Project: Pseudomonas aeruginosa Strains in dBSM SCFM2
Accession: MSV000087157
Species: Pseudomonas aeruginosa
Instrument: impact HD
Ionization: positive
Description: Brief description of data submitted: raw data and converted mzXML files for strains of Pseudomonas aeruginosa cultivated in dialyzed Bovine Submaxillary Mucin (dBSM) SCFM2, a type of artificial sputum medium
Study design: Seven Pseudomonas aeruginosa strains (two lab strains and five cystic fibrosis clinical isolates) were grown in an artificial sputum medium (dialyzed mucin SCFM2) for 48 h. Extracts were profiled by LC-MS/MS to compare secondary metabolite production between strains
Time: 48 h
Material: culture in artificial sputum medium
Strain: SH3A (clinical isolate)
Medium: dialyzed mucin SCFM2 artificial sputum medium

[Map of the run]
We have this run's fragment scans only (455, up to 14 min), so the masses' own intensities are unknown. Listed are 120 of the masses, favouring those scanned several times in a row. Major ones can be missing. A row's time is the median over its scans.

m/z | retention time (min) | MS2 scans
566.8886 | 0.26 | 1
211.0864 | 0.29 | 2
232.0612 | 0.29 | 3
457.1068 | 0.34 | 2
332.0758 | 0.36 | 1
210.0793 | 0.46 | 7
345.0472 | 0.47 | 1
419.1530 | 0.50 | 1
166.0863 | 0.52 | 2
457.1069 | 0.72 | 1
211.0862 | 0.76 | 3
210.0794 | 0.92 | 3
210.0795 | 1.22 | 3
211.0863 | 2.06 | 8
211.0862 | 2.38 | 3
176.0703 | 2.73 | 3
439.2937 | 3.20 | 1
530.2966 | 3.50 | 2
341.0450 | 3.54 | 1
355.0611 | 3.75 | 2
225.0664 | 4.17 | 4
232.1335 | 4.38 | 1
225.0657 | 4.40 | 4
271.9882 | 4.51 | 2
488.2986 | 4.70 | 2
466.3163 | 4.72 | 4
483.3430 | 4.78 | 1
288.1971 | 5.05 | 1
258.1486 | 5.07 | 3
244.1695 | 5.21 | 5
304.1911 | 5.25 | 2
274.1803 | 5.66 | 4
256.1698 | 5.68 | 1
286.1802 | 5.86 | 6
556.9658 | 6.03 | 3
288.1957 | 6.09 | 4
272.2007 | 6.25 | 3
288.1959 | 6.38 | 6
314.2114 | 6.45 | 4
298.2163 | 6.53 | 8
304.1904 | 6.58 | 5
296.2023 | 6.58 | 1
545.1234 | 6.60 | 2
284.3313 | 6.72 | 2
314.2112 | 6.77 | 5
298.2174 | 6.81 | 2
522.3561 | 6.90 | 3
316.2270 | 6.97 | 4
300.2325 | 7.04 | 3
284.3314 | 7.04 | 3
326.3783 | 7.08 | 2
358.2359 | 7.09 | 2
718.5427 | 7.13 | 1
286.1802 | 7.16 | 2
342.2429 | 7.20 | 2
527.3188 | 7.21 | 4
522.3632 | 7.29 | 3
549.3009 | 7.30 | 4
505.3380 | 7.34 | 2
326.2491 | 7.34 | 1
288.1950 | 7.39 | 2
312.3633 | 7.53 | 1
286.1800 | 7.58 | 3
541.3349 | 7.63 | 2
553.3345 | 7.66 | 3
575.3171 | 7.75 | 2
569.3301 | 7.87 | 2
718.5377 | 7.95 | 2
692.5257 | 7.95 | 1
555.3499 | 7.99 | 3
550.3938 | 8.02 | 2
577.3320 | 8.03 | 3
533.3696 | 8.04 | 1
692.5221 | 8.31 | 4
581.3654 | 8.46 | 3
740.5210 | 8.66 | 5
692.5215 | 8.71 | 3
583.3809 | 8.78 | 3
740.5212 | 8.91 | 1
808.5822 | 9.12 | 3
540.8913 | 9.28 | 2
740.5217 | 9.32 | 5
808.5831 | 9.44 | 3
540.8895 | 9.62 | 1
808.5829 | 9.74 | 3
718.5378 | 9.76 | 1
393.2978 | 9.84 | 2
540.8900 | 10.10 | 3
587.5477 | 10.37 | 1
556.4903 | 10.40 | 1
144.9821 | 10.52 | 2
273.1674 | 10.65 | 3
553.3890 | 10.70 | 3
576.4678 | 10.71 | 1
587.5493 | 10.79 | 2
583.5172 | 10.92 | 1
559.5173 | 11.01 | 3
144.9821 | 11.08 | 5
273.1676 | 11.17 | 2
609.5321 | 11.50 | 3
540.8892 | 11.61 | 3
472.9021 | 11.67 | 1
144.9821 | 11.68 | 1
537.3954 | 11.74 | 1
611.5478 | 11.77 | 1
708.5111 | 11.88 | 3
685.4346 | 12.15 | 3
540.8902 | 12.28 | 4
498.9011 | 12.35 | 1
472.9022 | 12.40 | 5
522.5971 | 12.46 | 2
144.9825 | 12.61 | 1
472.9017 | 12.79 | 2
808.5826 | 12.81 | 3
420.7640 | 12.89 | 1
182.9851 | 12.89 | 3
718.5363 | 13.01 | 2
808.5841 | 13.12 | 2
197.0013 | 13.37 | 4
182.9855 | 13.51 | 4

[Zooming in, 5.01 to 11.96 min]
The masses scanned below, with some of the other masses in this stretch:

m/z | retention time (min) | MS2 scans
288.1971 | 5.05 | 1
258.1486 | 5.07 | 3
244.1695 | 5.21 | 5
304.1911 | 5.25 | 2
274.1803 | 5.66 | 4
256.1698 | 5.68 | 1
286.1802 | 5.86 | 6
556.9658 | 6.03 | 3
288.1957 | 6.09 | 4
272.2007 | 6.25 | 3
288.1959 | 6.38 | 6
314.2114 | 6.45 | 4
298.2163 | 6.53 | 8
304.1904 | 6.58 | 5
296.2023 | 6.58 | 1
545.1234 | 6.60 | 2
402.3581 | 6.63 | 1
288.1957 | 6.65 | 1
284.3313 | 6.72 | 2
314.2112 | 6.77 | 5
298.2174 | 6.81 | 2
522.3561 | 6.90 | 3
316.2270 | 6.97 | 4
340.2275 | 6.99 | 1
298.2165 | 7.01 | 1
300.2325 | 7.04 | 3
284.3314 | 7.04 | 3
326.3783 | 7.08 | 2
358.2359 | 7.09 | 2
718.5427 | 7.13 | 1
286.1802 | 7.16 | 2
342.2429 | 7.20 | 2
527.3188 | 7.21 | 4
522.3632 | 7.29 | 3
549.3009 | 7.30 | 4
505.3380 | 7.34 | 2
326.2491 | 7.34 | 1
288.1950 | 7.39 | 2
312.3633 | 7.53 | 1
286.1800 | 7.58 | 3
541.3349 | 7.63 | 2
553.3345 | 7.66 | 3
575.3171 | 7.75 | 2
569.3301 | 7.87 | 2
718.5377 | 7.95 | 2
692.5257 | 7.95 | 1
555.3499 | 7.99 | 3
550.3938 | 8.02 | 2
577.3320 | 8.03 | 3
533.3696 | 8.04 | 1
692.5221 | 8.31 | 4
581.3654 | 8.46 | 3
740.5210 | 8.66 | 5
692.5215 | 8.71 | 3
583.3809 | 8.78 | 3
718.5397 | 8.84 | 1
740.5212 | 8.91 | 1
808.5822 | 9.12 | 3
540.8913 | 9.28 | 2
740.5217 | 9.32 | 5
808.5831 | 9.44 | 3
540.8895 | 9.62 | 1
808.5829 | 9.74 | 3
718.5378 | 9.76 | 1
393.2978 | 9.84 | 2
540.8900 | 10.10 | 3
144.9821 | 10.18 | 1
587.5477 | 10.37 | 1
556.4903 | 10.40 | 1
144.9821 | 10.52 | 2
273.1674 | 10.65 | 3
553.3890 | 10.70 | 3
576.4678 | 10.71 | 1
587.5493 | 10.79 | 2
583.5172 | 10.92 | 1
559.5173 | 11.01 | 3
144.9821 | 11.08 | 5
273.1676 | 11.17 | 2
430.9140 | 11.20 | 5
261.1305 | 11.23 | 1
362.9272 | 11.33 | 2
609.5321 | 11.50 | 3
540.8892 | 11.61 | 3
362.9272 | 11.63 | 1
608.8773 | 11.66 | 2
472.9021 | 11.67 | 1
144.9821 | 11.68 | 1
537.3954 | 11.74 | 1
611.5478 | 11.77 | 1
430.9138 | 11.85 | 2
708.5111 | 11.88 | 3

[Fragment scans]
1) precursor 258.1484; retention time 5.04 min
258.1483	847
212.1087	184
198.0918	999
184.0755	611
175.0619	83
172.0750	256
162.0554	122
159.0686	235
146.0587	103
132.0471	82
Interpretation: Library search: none. Formula candidates: C16H20NO2+ 0.92. Top candidate: [M+H]+ of C16H19NO2. If C16H20NO2+: assigned product ions: 198.0918 C13H12NO+, 184.0755 C12H10NO+, 172.0750 C11H10NO+, 162.0554 C9H8NO2+.

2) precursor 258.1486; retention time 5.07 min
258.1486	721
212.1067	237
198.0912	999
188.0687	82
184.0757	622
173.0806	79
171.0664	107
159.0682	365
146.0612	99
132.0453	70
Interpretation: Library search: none. Formula candidates: C16H20NO2+ 0.95. Top candidate: [M+H]+ of C16H19NO2. If C16H20NO2+: fragment formulas: 212.1067 C14H14NO+, 198.0912 C13H12NO+, 184.0757 C12H10NO+. Neutral losses: C2H6O to 212.1067.

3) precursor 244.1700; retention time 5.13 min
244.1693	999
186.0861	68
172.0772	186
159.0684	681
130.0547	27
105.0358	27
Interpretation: HHQ, CCCCCCCc1cc(=O)c2ccccc2[nH]1; C16H21NO, [M+H]+. No standard was run. This scan alone may not settle the call.
Peak assignments:
- m/z 159.0684 C10H9NO+•
- m/z 244.1693 C16H22NO+ (precursor)
Possible structures for C16H21NO [M+H]+ (probability):
- HHQ, CCCCCCCc1cc(=O)c2ccccc2[nH]1, p=92%
- something else, p=8%

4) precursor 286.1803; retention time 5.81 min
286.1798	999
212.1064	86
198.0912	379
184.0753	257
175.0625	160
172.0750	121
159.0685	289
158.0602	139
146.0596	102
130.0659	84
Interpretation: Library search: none. No confident formula.

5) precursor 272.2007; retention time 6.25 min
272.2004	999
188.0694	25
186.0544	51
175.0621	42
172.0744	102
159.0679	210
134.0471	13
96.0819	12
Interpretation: Likely formula C18H25NO ([M+H]+, ion C18H26NO+). This scan alone may not settle the call.
Peak assignments:
- m/z 159.0679 C10H9NO+•
- m/z 172.0744 C11H10NO+ loss of C7H16
- m/z 272.2004 C18H26NO+ (precursor)
Possible structures for C18H25NO [M+H]+ (probability):
- 2-Nonylquinolin-4(1h)-One, CCCCCCCCCc1cc(=O)c2ccccc2[nH]1, p=21%
- something else, p=79%

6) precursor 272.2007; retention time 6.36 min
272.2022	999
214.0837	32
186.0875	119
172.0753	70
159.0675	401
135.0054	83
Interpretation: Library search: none. Formula candidates: C18H26NO+ 0.44.

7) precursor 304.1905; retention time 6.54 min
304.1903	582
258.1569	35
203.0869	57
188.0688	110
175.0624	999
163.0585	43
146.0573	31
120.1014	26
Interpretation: Ion formula C18H26NO3+; adduct and structure open.
Peak assignments:
- m/z 175.0624 C10H9NO2+•
- m/z 304.1903 C18H26NO3+ (precursor)

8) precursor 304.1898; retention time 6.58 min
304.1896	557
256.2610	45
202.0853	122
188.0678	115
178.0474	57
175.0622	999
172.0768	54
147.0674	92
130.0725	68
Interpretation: Ion formula C18H26NO3+; adduct and structure open.
Peak assignments:
- m/z 175.0622 C10H9NO2+•
- m/z 202.0853 C12H12NO2+ loss of C6H14O
- m/z 304.1896 C18H26NO3+ (precursor)

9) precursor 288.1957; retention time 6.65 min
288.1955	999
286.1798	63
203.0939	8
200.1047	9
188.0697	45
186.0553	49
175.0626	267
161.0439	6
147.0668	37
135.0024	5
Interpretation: Ion formula C18H26NO2+; adduct and structure open. Likely class: Quinolines and derivatives.
Peak assignments:
- m/z 147.0668 C9H9NO+•
- m/z 175.0626 C10H9NO2+•
- m/z 188.0697 C11H10NO2+ loss of C7H16
- m/z 288.1955 C18H26NO2+ (precursor)

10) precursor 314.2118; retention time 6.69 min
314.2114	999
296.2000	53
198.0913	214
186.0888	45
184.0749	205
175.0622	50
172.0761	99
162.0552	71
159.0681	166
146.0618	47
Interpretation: Best formula C20H27NO2 as [M+H]+; not identified further.
Peak assignments:
- m/z 159.0681 C10H9NO+•
- m/z 162.0552 C9H8NO2+ loss of C11H20
- m/z 172.0761 C11H10NO+ loss of C9H18O
- m/z 175.0622 C10H9NO2+•
- m/z 184.0749 C12H10NO+ loss of C8H18O
- m/z 198.0913 C13H12NO+ loss of C7H16O
- m/z 296.2000 C20H26NO+ loss of H2O
- m/z 314.2114 C20H28NO2+ (precursor)

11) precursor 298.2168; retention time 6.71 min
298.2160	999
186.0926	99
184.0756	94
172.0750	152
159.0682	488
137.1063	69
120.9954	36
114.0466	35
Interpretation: Likely formula C20H27NO ([M+H]+, ion C20H28NO+). Likely class: Quinolines and derivatives.
Peak assignments:
- m/z 159.0682 C10H9NO+•
- m/z 172.0750 C11H10NO+ loss of C9H18
- m/z 184.0756 C12H10NO+ loss of C8H18
- m/z 298.2160 C20H28NO+ (precursor)
Possible structures for C20H27NO [M+H]+ (probability):
- 2-undec-3-enyl-1H-quinolin-4-one, CCCCCCCC=CCCc1cc(=O)c2ccccc2[nH]1, p=24%
- 1-ethyl-2-[(E)-non-1-enyl]quinolin-4-one, CCCCCCCC=Cc1cc(=O)c2ccccc2n1CC, p=4%
- something else, p=72%

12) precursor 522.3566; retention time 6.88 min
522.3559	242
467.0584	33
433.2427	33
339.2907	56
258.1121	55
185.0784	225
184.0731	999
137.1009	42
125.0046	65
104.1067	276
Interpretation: [M+H]+ of LPC 18:1, C26H52NO7P (rule-based lipid annotation). Double-bond position and branching are not determined.
Peak assignments:
- m/z 104.1067 C5H14NO+
- m/z 184.0731 C5H15NO4P+
- m/z 522.3559 C26H53NO7P+ (precursor)

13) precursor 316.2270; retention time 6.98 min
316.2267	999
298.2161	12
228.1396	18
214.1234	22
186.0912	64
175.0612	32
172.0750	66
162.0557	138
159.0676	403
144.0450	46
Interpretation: Ion formula C20H30NO2+; adduct and structure open. This ion alone may not settle the call.
Peak assignments:
- m/z 144.0450 C9H6NO+ loss of C11H24O
- m/z 159.0676 C10H9NO+•
- m/z 172.0750 C11H10NO+ loss of C9H20O
- m/z 186.0912 C12H12NO+ loss of C8H18O
- m/z 316.2267 C20H30NO2+ (precursor)

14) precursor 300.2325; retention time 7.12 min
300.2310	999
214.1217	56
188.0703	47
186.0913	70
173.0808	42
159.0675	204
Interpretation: Likely formula C20H29NO ([M+H]+, ion C20H30NO+). Likely class: Quinolines and derivatives.
Peak assignments:
- m/z 159.0675 C10H9NO+•
- m/z 186.0913 C12H12NO+ loss of C8H18
- m/z 214.1217 C14H16NO+ loss of C6H14
- m/z 300.2310 C20H30NO+ (precursor)

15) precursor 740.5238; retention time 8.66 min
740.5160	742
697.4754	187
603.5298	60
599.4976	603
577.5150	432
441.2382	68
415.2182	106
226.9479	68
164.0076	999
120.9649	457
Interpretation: Likely formula C39H76NO8P ([M+Na]+, ion C39H76NNaO8P+).
Peak assignments:
- m/z 164.0076 C2H8NNaO4P+
- m/z 441.2382 C21H39NaO6P+
- m/z 577.5150 C35H70NaO4+ loss of C4H6NO4P
- m/z 599.4976 C37H68NaO4+ loss of C2H8NO4P
- m/z 603.5298 C37H72NaO4+ loss of C2H4NO4P
- m/z 697.4754 C37H71NaO8P+ loss of C2H5N
- m/z 740.5160 C39H76NNaO8P+ (precursor)

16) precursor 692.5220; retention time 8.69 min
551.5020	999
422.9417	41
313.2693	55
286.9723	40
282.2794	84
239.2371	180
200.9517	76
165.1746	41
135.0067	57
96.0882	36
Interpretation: Lipid: PE 32:0 (C37H74NO8P, [M+H]+).
Peak assignments:
- m/z 239.2371 C16H31O+
- m/z 282.2794 C18H36NO+
- m/z 551.5020 C35H67O4+ loss of C2H8NO4P

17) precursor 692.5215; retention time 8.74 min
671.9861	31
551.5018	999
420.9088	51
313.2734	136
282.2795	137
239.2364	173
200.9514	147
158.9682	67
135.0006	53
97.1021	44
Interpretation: phosphatidylethanolamine; PE 32:0; C37H74NO8P; [M+H]+. Only the total of carbons and double bonds is known.
Peak assignments:
- m/z 158.9682 CH4O7P+
- m/z 239.2364 C16H31O+
- m/z 282.2795 C18H36NO+
- m/z 313.2734 C19H37O3+
- m/z 551.5018 C35H67O4+ loss of C2H8NO4P

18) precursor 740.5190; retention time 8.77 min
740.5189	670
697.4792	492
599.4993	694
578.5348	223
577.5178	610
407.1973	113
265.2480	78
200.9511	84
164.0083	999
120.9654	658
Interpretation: Likely formula C39H76NO8P ([M+Na]+, ion C39H76NNaO8P+).
Peak assignments:
- m/z 164.0083 C2H8NNaO4P+
- m/z 599.4993 C37H68NaO4+ loss of C2H8NO4P
- m/z 697.4792 C37H71NaO8P+ loss of C2H5N
- m/z 740.5189 C39H76NNaO8P+ (precursor)

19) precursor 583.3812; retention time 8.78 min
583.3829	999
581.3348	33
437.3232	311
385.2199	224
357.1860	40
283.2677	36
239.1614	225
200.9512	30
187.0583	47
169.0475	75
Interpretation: Likely formula C30H56O9 ([M+Na]+, ion C30H56NaO9+).
Peak assignments:
- m/z 169.0475 C6H10NaO4+
- m/z 239.1614 C12H24NaO3+
- m/z 437.3232 C24H46NaO5+ loss of C6H10O4
- m/z 583.3829 C30H56NaO9+ (precursor)
Possible structures for C30H56O9 [M+Na]+ (probability):
- CCCCCCCCCC(CC(=O)O)OC(=O)CC(CCCCCCCCC)OC1OC(C)C(O)C(O)C1O, p=50%
- something else, p=50%

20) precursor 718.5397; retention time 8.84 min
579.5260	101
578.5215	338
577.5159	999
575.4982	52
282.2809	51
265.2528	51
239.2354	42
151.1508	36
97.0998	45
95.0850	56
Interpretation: Fragments are those of a phosphatidylethanolamine. Mass fits PE 34:1, C39H76NO8P, as [M+H]+.
Peak assignments:
- m/z 95.0850 C7H11+
- m/z 265.2528 C18H33O+
- m/z 577.5159 C37H69O4+ loss of C2H8NO4P

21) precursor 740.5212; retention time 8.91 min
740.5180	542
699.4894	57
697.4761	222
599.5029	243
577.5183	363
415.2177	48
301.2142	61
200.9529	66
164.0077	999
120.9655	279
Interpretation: Comes out with scan 20, and the two masses fit one molecule, C39H76NO8P, as [M+H]+ there and [M+Na]+ here. The ion is then C39H76NNaO8P+.
Peak assignments:
- m/z 164.0077 C2H8NNaO4P+
- m/z 301.2142 C18H30NaO2+
- m/z 577.5183 C37H69O4+ loss of C2H7NNaO4P
- m/z 697.4761 C37H71NaO8P+ loss of C2H5N
- m/z 699.4894 C37H73NaO8P+ loss of C2H3N
- m/z 740.5180 C39H76NNaO8P+ (precursor)

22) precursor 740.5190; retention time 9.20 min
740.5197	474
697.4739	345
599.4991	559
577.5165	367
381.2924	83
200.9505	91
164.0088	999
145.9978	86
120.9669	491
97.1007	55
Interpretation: Likely formula C39H76NO8P ([M+Na]+, ion C39H76NNaO8P+).
Peak assignments:
- m/z 97.1007 C7H13+
- m/z 145.9978 C2H6NNaO3P+
- m/z 164.0088 C2H8NNaO4P+
- m/z 599.4991 C37H68NaO4+ loss of C2H8NO4P
- m/z 697.4739 C37H71NaO8P+ loss of C2H5N

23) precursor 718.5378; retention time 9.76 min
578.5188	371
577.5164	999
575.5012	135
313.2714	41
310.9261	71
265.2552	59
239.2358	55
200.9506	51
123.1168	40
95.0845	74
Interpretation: PE 34:1, C39H76NO8P, [M+H]+; phosphatidylethanolamine by its class-specific fragments.
Peak assignments:
- m/z 95.0845 C7H11+
- m/z 239.2358 C16H31O+
- m/z 575.5012 C37H67O4+
- m/z 577.5164 C37H69O4+ loss of C2H8NO4P

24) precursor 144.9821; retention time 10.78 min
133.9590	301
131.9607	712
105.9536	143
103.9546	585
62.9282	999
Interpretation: Likely inorganic or metal-containing ion.

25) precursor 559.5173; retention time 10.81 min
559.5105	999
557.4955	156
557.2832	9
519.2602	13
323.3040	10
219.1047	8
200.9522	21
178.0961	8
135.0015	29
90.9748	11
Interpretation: Likely inorganic or metal-containing ion.

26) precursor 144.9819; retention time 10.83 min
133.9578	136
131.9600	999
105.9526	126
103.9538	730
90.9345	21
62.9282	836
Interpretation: Likely inorganic or metal-containing ion.

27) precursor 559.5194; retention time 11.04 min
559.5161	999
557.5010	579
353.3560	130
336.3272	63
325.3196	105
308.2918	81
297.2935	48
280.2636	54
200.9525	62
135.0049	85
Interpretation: Likely inorganic or metal-containing ion.

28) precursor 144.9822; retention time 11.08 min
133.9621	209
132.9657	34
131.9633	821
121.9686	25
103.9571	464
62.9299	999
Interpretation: Likely inorganic or metal-containing ion.

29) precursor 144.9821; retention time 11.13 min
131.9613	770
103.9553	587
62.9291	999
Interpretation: Likely inorganic or metal-containing ion.

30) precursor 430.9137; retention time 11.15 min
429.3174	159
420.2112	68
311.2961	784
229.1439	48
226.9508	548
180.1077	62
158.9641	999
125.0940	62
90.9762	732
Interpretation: Likely salt cluster ion.

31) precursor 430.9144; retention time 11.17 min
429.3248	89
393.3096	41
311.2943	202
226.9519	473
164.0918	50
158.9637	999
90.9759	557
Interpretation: Likely salt cluster ion.

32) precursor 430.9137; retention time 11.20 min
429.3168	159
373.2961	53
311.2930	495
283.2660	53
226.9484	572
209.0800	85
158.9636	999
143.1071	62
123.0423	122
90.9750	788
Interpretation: Likely salt cluster ion.

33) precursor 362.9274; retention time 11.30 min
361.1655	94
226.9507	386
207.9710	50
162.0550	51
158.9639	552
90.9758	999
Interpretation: Likely salt cluster ion.

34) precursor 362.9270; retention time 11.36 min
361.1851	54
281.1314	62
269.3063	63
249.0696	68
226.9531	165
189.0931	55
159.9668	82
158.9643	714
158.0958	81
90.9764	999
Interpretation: Likely salt cluster ion.

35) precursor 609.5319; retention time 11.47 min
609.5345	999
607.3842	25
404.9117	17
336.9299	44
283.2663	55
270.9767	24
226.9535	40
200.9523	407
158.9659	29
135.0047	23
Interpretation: Likely inorganic or metal-containing ion.

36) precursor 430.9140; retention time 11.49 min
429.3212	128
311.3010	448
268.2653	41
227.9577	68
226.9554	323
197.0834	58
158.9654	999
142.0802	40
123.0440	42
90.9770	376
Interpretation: Likely salt cluster ion.

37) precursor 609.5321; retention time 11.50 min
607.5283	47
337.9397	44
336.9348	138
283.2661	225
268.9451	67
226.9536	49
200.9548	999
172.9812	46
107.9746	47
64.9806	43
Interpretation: Likely inorganic or metal-containing ion.

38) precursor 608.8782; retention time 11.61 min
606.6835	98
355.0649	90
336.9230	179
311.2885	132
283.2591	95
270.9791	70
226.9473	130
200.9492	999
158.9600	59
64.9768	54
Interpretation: Likely inorganic or metal-containing ion.

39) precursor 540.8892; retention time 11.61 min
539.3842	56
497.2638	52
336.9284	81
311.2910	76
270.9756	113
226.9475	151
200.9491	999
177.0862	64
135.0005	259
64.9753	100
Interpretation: Likely inorganic or metal-containing ion.

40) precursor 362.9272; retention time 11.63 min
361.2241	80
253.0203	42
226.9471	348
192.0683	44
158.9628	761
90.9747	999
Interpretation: Likely salt cluster ion.

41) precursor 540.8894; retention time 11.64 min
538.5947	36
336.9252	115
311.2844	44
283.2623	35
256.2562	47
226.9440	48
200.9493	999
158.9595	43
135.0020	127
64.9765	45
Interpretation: Likely inorganic or metal-containing ion.

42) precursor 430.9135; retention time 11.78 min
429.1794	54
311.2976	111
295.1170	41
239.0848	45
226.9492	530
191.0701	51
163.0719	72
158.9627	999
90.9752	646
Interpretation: Likely salt cluster ion.

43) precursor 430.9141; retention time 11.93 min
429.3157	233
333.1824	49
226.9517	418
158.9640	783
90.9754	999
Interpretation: Likely salt cluster ion.

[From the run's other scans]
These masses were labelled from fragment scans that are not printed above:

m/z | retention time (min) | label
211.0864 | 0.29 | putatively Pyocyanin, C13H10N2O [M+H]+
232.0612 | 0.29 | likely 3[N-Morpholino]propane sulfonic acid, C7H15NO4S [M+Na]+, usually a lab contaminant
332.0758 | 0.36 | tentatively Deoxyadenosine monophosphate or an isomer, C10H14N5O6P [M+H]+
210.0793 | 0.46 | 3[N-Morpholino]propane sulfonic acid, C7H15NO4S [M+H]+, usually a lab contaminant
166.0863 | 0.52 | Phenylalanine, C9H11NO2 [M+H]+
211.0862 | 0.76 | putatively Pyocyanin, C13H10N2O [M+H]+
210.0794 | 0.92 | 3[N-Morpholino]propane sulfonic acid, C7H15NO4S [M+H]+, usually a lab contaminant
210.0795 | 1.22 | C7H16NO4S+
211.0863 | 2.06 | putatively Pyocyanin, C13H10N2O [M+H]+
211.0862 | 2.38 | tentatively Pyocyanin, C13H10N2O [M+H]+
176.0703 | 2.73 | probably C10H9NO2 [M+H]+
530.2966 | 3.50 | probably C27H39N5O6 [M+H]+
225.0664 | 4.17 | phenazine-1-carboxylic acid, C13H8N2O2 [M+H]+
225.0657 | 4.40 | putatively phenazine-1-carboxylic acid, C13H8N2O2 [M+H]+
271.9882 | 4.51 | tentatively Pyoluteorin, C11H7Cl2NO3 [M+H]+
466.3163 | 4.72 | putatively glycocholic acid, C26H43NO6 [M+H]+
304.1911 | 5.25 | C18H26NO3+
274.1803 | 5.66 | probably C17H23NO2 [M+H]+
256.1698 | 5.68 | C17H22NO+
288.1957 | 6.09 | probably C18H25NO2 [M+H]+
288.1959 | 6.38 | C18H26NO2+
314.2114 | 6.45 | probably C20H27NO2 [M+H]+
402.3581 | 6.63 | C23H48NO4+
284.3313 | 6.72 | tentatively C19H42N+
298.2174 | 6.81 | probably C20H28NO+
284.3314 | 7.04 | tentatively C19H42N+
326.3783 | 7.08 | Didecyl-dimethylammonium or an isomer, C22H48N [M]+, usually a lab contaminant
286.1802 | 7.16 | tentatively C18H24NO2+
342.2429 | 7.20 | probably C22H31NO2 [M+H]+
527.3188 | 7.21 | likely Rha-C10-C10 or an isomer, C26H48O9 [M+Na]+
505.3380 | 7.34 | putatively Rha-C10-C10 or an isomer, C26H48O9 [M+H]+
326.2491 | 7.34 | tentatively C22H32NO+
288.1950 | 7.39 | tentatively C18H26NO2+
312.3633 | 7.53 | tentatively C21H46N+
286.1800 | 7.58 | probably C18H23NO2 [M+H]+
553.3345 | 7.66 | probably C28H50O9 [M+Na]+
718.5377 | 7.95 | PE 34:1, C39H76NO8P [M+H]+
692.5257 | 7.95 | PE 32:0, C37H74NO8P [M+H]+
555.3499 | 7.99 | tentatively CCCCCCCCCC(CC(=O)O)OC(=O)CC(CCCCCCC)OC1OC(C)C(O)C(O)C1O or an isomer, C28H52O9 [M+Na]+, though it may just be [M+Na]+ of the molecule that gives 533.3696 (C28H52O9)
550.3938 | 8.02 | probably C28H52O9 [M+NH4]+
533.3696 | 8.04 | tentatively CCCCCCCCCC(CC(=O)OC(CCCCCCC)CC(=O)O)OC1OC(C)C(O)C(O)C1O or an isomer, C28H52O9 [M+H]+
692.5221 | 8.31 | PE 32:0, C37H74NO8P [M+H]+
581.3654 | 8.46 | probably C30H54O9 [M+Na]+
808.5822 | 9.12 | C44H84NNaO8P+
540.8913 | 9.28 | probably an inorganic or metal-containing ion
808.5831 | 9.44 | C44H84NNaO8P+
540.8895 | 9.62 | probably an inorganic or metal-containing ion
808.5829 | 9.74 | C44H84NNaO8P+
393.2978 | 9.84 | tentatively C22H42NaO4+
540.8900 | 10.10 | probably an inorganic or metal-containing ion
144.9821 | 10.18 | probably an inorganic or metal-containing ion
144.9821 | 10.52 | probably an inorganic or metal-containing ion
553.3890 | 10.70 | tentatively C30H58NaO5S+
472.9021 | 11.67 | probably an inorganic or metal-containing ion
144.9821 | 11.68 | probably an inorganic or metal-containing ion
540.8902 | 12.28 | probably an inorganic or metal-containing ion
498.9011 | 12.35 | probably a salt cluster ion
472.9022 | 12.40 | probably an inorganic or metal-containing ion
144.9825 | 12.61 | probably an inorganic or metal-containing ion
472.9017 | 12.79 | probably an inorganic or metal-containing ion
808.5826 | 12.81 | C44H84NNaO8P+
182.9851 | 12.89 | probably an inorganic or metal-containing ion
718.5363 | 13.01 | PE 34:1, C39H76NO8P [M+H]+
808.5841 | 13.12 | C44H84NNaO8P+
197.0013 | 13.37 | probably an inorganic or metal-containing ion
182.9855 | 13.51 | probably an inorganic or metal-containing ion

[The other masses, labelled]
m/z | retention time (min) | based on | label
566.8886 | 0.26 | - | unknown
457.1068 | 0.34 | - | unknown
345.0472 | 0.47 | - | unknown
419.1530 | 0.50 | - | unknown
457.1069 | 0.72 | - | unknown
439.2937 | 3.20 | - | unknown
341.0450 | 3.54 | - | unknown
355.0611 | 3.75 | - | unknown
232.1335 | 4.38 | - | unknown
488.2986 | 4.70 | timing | probably [M+Na]+ of the molecule that gives 466.3163 (putatively glycocholic acid)
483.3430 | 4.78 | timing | probably [M+NH4]+ of the molecule that gives 466.3163 (putatively glycocholic acid)
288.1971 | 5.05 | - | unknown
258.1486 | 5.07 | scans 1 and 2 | unknown
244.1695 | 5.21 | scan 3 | likely HHQ, C16H21NO [M+H]+
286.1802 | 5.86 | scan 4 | unknown
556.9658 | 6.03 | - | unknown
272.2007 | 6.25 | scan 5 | probably C18H25NO [M+H]+
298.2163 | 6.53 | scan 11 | probably C20H27NO [M+H]+
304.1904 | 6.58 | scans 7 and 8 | C18H26NO3+
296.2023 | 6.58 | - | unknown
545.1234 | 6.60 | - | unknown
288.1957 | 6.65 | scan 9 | C18H26NO2+
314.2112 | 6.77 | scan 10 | probably C20H27NO2 [M+H]+
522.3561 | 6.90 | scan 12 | LPC 18:1, C26H52NO7P [M+H]+
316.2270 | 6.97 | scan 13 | probably C20H30NO2+
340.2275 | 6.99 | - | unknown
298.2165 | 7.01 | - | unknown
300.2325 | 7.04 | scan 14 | probably C20H29NO [M+H]+
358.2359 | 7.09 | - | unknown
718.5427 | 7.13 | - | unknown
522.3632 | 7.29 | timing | probably [M+NH4]+ of the molecule that gives 505.3380 (putatively Rha-C10-C10 or an isomer)
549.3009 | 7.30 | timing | probably [M+2Na-H]+ of the molecule that gives 505.3380 (putatively Rha-C10-C10 or an isomer)
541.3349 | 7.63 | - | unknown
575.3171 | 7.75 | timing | probably [M+2Na-H]+ of the molecule that gives 553.3345 (C28H50O9)
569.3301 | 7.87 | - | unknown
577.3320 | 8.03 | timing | probably [M+2Na-H]+ of the molecule that gives 533.3696 (C28H52O9)
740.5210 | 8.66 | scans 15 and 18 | probably C39H76NO8P [M+Na]+
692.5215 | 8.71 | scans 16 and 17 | PE 32:0, C37H74NO8P [M+H]+
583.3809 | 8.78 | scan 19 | probably C30H56O9 [M+Na]+
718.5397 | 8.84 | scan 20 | PE 34:1, C39H76NO8P [M+H]+
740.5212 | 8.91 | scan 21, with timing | probably [M+Na]+ of the molecule that gives 718.5397 (PE 34:1)
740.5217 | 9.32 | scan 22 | probably C39H76NO8P [M+Na]+
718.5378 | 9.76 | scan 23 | PE 34:1, C39H76NO8P [M+H]+
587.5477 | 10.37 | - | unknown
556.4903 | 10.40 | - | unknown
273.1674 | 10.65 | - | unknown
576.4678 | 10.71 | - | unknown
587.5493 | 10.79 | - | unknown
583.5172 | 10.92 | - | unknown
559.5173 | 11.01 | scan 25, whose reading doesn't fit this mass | unknown
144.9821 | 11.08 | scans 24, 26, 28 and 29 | probably an inorganic or metal-containing ion
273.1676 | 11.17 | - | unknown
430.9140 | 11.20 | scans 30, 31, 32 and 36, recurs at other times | probably a salt cluster ion (perhaps background, or a peak's tail)
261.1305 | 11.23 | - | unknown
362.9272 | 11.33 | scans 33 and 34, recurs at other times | probably a salt cluster ion (perhaps background, or a peak's tail)
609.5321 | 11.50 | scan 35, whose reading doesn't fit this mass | unknown
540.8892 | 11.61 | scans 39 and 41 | probably an inorganic or metal-containing ion
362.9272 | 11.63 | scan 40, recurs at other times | probably a salt cluster ion (perhaps background, or a peak's tail)
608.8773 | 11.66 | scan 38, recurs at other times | probably an inorganic or metal-containing ion (perhaps background, or a peak's tail)
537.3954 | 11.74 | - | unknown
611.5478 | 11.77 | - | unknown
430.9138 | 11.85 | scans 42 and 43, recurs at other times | probably a salt cluster ion (perhaps background, or a peak's tail)
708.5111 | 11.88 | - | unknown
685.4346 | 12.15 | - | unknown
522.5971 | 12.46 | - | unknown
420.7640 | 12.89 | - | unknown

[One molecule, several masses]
- At 4.72 min, 3 masses probably come from one molecule, putatively glycocholic acid (C26H43NO6): 466.3163 [M+H]+, 488.2986 [M+Na]+ and 483.3430 [M+NH4]+.
- At 7.34 min, 3 masses probably come from one molecule, putatively Rha-C10-C10 or an isomer (C26H48O9): 505.3380 [M+H]+, 522.3632 [M+NH4]+ and 549.3009 [M+2Na-H]+.
- At 7.66 min, 2 masses probably come from one molecule, C28H50O9: 553.3345 [M+Na]+ and 575.3171 [M+2Na-H]+.
- At 8.04 min, 2 masses probably come from one molecule, tentatively CCCCCCCCCC(CC(=O)OC(CCCCCCC)CC(=O)O)OC1OC(C)C(O)C(O)C1O or an isomer (C28H52O9): 533.3696 [M+H]+ and 577.3320 [M+2Na-H]+.
- At 8.84 min, 2 masses probably come from one molecule, PE 34:1 (C39H76NO8P): 718.5397 [M+H]+ and 740.5212 [M+Na]+.